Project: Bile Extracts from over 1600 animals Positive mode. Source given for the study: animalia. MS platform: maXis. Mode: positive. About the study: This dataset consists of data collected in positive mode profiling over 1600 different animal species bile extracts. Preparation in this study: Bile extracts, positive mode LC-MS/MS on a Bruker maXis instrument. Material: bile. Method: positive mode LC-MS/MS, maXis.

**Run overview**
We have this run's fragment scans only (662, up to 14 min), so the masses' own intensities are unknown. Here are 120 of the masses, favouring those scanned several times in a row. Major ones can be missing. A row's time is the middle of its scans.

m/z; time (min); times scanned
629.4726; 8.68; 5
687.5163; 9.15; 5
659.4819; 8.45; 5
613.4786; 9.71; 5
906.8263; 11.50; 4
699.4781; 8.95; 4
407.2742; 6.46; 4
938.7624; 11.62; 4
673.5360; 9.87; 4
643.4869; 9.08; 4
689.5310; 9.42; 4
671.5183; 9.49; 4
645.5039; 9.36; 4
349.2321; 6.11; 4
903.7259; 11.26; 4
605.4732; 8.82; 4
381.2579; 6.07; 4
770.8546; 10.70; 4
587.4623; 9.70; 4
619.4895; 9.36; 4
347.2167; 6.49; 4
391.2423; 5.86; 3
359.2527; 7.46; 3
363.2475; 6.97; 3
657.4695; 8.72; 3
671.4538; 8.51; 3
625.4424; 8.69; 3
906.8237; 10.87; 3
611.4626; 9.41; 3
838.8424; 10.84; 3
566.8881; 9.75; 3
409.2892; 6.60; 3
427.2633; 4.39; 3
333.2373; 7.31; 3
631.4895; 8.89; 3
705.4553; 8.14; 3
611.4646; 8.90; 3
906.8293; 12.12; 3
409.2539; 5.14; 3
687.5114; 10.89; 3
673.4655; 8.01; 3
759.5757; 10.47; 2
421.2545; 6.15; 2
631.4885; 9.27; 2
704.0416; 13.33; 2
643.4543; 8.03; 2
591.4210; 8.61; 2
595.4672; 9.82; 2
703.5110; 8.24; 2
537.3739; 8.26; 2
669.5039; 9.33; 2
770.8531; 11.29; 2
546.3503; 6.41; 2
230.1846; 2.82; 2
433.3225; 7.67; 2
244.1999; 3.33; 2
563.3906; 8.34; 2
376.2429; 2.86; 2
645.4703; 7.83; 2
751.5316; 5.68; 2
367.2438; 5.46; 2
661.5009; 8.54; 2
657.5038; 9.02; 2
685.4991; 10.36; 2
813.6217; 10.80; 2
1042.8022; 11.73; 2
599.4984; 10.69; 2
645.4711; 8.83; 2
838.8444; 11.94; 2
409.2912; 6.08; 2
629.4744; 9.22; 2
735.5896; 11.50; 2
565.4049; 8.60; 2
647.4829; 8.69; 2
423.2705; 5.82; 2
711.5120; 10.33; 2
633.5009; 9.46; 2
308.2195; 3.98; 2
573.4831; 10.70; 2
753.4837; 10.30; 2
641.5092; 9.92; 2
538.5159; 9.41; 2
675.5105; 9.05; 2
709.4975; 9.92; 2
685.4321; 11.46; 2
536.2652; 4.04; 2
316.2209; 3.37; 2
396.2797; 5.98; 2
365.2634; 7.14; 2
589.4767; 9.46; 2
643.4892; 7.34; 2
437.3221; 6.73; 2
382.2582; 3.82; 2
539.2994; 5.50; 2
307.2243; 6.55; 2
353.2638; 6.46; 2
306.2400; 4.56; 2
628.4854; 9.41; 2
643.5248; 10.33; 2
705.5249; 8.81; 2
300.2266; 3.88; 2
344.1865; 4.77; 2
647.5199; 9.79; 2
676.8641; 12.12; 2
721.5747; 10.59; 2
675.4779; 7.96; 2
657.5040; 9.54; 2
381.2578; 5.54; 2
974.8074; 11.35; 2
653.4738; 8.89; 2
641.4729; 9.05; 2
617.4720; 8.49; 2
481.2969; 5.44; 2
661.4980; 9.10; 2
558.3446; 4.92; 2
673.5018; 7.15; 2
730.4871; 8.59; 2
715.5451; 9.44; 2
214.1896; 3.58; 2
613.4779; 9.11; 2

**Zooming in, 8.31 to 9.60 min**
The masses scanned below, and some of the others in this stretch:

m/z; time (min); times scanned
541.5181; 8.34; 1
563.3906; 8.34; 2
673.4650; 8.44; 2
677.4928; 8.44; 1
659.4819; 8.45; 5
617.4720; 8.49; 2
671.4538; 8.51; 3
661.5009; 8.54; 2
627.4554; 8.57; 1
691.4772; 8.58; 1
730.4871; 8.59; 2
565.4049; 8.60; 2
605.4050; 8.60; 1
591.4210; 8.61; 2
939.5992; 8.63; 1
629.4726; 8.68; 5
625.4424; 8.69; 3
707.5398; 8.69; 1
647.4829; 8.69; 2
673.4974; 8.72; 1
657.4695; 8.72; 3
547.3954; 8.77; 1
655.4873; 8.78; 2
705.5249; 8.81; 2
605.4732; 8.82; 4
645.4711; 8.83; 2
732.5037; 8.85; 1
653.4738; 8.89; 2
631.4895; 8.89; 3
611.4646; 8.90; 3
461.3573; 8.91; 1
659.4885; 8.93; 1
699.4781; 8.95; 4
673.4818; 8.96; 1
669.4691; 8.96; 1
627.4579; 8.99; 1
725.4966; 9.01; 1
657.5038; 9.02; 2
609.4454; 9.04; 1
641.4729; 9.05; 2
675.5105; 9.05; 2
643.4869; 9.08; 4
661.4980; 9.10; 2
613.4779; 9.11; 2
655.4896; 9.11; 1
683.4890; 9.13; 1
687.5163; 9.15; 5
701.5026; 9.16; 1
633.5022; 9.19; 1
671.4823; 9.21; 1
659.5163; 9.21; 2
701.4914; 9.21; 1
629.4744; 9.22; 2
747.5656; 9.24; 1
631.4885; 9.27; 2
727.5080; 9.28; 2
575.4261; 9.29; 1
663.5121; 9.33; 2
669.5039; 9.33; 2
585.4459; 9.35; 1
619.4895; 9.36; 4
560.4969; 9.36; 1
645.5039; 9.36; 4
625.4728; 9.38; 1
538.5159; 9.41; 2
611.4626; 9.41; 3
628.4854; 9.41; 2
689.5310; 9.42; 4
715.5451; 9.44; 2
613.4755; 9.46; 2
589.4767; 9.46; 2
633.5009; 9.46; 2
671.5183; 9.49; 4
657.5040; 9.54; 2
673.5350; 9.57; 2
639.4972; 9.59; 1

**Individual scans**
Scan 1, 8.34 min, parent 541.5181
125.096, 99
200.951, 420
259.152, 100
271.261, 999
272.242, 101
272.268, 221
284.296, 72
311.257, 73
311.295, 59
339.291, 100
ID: Ion formula probably C34H69O4+. (p = 0.55).
Annotated peaks: 125.096 C8H13O+ | 271.261 C17H35O2+ | 311.295 C20H39O2+

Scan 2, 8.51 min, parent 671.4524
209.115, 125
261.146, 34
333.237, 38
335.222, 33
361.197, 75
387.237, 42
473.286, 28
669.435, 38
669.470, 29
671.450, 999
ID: Formula candidates: C32H69N2O8P2+, score 0.10. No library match.

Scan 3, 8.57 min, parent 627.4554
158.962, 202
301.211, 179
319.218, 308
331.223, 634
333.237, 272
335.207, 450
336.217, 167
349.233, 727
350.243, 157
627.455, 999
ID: Ion formula probably C39H63O6+. A better scan would help confirm this. Much of the strong signal is not assigned to this ion.

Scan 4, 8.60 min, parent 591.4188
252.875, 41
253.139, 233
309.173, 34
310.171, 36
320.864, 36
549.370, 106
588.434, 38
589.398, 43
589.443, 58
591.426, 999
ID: Ion formula probably C33H60NaO7+. This ion alone may not settle the call. (p = 0.55).
Annotated peaks: 253.139 C12H22NaO4+ | 549.370 C30H54NaO7+ | 591.426 precursor

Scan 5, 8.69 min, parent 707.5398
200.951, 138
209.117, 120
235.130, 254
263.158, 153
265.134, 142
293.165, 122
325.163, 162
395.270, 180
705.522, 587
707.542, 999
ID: The ion is C38H77NO8P+. The selected precursor is its M+1 isotope peak.

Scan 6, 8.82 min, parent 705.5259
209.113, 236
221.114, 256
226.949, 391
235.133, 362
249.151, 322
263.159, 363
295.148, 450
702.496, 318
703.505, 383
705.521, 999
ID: Ion formula probably C40H74NaO8+. This ion alone may not settle the call.

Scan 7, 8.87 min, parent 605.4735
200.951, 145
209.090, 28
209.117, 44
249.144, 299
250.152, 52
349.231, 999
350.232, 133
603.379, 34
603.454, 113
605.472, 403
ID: Ion formula probably C35H66NaO6+. (p = 0.62).
Annotated peaks: 209.117 C12H17O3+ | 249.144 C13H22NaO3+ | 349.231 C19H34NaO4+ | 605.472 precursor

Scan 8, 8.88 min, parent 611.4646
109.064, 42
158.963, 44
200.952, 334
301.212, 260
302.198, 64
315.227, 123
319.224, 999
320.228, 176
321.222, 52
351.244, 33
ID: C37H64NaO5+; most likely C37H64O5 as [M+Na]+. No structure assigned. A better scan would help confirm this. (p = 0.78).
Annotated peaks: 109.064 C7H9O+ | 301.212 C18H30NaO2+ | 315.227 C19H32NaO2+ | 321.222 C23H29O+

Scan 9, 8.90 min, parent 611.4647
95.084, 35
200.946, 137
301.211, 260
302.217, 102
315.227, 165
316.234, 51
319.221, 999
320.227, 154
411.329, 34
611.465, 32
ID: C37H64NaO5+; most likely C37H64O5 as [M+Na]+. No structure assigned. (p = 0.78).
Annotated peaks: 301.211 C18H30NaO2+ | 315.227 C19H32NaO2+ | 319.221 C18H32NaO3+ | 611.465 precursor

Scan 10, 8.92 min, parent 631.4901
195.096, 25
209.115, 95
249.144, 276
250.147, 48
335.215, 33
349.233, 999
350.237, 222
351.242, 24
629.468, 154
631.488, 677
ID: C37H68NaO6+; most likely C37H68O6 as [M+Na]+. No structure assigned. A better scan would help confirm this. (p = 0.91).
Annotated peaks: 249.144 C13H22NaO3+ | 349.233 C19H34NaO4+ | 631.488 precursor

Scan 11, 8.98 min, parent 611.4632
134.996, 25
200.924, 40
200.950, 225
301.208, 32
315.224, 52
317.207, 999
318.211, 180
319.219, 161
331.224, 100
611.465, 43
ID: C37H64NaO5+; most likely C37H64O5 as [M+Na]+. No structure assigned. A better scan would help confirm this. (p = 0.78)

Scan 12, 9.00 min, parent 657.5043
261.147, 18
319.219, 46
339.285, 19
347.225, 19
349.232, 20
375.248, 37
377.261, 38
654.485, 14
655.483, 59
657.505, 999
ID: Ion formula probably C39H70NaO6+. A better scan would help confirm this.

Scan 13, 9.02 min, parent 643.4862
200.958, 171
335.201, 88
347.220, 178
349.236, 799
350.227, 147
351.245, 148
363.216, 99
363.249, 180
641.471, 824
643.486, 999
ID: Formula candidates: C35H67N2O8+, score 0.13. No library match.

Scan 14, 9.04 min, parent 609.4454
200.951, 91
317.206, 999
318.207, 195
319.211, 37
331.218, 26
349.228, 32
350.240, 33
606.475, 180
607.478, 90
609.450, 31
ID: Formula candidates: C34H61N2O7+, score 0.19. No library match.

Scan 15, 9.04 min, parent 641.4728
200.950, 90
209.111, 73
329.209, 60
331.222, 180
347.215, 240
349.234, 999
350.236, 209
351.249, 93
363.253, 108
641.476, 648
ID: Formula candidates: C35H65N2O8+, score 0.13. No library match.

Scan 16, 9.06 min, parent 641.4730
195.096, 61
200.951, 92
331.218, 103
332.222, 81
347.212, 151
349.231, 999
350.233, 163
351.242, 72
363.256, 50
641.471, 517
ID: Ion formula probably C38H66NaO6+. This ion alone may not settle the call. (p = 0.68).
Annotated peaks: 349.231 C19H34NaO4+ | 363.256 C22H35O4+ | 641.471 precursor

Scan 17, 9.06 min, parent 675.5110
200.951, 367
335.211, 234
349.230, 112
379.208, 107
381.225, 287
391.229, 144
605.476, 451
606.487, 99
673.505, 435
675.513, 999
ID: Ion formula probably C39H72NaO7+. This ion alone may not settle the call.

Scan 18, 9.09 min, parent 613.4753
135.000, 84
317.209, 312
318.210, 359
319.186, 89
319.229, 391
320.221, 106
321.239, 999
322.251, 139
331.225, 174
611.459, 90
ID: Ion formula probably C37H66NaO5+. A better scan would help confirm this. (p = 0.70).
Annotated peaks: 319.186 C17H28NaO4+ | 319.229 C20H31O3+

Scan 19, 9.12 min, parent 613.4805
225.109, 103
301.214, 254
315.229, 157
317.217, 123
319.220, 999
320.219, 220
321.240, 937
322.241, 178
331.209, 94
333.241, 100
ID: Ion formula probably C37H66NaO5+. A better scan would help confirm this.

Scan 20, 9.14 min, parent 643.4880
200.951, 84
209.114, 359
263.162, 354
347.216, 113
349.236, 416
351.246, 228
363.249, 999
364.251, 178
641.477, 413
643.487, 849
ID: Formula candidates: C35H67N2O8+, score 0.10. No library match.

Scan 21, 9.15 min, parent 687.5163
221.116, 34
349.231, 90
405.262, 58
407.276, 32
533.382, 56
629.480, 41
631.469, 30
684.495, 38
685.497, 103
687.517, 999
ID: Ion formula probably C40H72NaO7+. This ion alone may not settle the call. (p = 0.50).
Annotated peaks: 349.231 C19H34NaO4+ | 687.517 precursor

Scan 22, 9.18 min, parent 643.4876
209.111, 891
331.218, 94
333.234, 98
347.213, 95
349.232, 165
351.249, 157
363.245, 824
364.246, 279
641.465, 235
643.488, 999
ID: Formula candidates: C35H67N2O8+, score 0.10. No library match.

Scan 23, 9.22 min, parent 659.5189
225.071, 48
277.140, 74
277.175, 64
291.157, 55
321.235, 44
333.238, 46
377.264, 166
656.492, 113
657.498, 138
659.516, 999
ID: Ion formula probably C39H72NaO6+. A better scan would help confirm this. (p = 0.74).
Annotated peaks: 277.140 C14H22NaO4+ | 277.175 C15H26NaO3+ | 333.238 C19H34NaO3+ | 659.516 precursor

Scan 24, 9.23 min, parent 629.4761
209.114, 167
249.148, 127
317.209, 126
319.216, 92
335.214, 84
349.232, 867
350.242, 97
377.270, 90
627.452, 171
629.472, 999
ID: Ion formula probably C37H66NaO6+.
Annotated peaks: 209.114 C10H18NaO3+ | 249.148 C15H21O3+ | 349.232 C19H34NaO4+ | 377.270 C23H37O4+ | 629.472 precursor

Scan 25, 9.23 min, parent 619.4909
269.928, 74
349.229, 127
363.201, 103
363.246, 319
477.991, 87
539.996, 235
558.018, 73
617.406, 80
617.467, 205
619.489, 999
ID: Ion formula probably C38H67O6+. A better scan would help confirm this.

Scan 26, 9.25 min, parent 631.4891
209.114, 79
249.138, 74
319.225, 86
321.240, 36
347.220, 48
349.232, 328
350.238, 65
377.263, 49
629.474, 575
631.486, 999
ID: The ion is C37H68NaO6+. A better scan would help confirm this.

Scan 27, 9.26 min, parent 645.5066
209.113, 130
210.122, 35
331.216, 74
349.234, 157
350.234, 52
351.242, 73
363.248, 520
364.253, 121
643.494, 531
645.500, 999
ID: Ion formula probably C38H70NaO6+. A better scan would help confirm this. (p = 0.75).
Annotated peaks: 209.113 C10H18NaO3+ | 363.248 C20H36NaO4+ | 645.500 precursor

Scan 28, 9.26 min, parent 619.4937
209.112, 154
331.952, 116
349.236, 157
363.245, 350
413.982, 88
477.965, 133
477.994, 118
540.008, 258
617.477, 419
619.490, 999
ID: Ion formula probably C38H67O6+. A better scan would help confirm this.

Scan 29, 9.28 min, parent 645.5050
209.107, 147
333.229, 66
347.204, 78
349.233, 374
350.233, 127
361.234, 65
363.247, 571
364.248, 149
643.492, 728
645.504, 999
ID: Ion formula probably C38H70NaO6+. A better scan would help confirm this.

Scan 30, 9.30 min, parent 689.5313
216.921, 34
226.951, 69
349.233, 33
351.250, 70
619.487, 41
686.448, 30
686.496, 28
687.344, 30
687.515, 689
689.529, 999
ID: The ion is C40H74NaO7+. A better scan would help confirm this.

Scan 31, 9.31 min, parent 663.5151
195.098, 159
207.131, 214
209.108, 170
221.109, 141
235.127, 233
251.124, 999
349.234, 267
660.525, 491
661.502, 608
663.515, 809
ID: Ion formula probably C38H72NaO7+. A better scan would help confirm this.

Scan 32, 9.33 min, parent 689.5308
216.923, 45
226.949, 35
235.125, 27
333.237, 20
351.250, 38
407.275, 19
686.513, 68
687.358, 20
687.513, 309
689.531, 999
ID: The ion is C40H74NaO7+. A better scan would help confirm this.

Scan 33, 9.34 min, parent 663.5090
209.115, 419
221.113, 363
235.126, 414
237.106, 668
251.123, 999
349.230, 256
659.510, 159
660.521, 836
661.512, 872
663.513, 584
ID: Ion formula probably C38H72NaO7+. A better scan would help confirm this. Much of the strong signal is not assigned to this ion.

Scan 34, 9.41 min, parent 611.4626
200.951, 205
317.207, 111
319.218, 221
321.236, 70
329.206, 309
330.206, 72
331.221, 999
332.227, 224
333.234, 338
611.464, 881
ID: C37H64NaO5+; most likely C37H64O5 as [M+Na]+. No structure assigned. A better scan would help confirm this. (p = 0.77).
Annotated peaks: 317.207 C18H30NaO3+ | 329.206 C19H30NaO3+ | 331.221 C19H32NaO3+ | 611.464 precursor

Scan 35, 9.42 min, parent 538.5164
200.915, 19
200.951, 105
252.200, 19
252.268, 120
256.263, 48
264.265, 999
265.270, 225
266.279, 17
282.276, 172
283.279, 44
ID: The ion is C34H68NO3+. A better scan would help confirm this. Much of the strong signal is not assigned to this ion.

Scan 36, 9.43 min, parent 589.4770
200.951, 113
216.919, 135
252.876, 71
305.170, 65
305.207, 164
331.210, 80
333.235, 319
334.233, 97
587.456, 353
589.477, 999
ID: Elutes with scan 34, and together they fit one molecule, C37H64O5, as [M+Na]+ there and [M+H]+ here. Without that clue: The ion is C35H66NaO5+. A better scan would help confirm this.

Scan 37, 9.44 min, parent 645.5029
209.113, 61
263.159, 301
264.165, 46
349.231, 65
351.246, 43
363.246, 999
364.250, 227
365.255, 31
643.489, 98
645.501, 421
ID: Ion formula probably C38H70NaO6+. A better scan would help confirm this. Much of the strong signal is not assigned to this ion.

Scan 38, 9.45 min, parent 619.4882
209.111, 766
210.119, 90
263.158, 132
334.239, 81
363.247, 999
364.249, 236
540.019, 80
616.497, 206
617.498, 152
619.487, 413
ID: Ion formula probably C38H67O6+. A better scan would help confirm this. Much of the strong signal is not assigned to this ion.

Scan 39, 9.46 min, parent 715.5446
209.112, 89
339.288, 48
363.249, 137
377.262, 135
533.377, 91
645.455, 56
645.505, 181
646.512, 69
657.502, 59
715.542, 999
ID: Formula candidates: C39H75N2O9+, score 0.08. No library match.

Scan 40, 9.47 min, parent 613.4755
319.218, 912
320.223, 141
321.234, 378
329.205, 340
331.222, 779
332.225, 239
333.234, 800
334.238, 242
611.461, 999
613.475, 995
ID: Formula candidates: C34H65N2O7+, score 0.13. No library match.

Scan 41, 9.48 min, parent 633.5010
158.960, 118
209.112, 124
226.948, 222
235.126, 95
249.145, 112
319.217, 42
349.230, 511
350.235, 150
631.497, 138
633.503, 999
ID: Formula candidates: C34H70N2O6P+, score 0.15. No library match.

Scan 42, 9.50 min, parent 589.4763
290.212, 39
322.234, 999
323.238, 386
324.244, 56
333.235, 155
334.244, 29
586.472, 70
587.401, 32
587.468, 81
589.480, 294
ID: Appears at about the same time as scan 34, and the two masses fit one molecule, C37H64O5, as [M+Na]+ there and [M+H]+ here. Without that clue: The ion is C35H66NaO5+. A better scan would help confirm this. Much of the strong signal is not assigned to this ion.

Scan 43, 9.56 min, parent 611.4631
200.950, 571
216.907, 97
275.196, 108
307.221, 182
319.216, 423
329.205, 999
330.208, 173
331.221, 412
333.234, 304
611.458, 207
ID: Ion formula probably C39H63O5+. A better scan would help confirm this. Much of the strong signal is not assigned to this ion.

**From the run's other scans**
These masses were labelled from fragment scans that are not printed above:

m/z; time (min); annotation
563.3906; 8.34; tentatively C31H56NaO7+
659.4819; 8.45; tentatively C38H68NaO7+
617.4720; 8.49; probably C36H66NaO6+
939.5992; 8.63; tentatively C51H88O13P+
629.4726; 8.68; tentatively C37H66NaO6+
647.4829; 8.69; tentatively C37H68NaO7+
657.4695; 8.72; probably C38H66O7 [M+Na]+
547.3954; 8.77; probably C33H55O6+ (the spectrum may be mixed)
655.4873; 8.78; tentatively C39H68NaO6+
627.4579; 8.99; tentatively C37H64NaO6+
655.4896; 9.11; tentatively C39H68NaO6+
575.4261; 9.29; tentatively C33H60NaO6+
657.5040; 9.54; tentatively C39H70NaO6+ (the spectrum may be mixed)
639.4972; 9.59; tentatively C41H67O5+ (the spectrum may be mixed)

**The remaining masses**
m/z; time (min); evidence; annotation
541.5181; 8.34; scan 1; tentatively C34H69O4+
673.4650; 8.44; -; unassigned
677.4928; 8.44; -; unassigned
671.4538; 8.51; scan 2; unassigned
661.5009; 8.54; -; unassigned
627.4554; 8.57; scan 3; tentatively C39H63O6+ (the spectrum may be mixed)
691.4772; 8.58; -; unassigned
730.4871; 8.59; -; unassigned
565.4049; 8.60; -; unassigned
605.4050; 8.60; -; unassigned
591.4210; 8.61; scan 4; tentatively C33H60NaO7+
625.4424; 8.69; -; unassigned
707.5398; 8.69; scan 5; perhaps an isotope peak of C38H77NO8P+
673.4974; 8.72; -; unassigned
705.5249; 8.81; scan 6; tentatively C40H74NaO8+
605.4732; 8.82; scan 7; tentatively C35H66NaO6+
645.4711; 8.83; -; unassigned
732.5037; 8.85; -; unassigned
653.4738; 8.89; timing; probably [M+2Na-H]+ of the molecule that gives 631.4895 (C37H68O6)
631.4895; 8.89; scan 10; probably C37H68O6 [M+Na]+
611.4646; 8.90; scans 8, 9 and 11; probably C37H64O5 [M+Na]+
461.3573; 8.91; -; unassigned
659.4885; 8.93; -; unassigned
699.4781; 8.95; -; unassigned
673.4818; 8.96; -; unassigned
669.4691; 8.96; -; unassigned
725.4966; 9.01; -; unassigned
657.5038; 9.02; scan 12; tentatively C39H70NaO6+
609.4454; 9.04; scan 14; unassigned
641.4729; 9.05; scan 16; tentatively C38H66NaO6+
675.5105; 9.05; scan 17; tentatively C39H72NaO7+
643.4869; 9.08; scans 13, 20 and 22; unassigned
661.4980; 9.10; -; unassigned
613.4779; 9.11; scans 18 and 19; tentatively C37H66NaO5+
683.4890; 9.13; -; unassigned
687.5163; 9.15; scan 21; tentatively C40H72NaO7+
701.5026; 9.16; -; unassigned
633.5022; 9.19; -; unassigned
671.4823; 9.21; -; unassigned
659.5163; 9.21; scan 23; tentatively C39H72NaO6+
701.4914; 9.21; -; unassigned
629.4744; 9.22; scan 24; tentatively C37H66NaO6+
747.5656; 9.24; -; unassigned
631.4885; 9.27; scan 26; probably C37H68NaO6+
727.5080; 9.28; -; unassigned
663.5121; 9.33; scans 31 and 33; tentatively C38H72NaO7+
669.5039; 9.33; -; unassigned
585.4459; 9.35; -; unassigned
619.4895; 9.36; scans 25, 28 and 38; tentatively C38H67O6+
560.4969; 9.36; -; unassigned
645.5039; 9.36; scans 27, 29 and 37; tentatively C38H70NaO6+
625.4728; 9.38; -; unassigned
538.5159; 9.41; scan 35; probably C34H68NO3+ (the spectrum may be mixed)
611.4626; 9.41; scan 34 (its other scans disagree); probably C37H64O5 [M+Na]+
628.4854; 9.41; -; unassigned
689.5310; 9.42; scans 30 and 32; probably C40H74NaO7+
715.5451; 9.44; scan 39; unassigned
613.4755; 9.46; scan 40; unassigned
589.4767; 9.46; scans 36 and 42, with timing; probably C35H66NaO5+, though it may just be [M+H]+ of the molecule that gives 611.4626 (C37H64O5)
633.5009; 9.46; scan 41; unassigned
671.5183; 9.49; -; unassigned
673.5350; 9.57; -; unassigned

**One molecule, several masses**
- At 8.89 min, 2 masses probably come from one molecule, C37H68O6: 631.4895 [M+Na]+ and 653.4738 [M+2Na-H]+.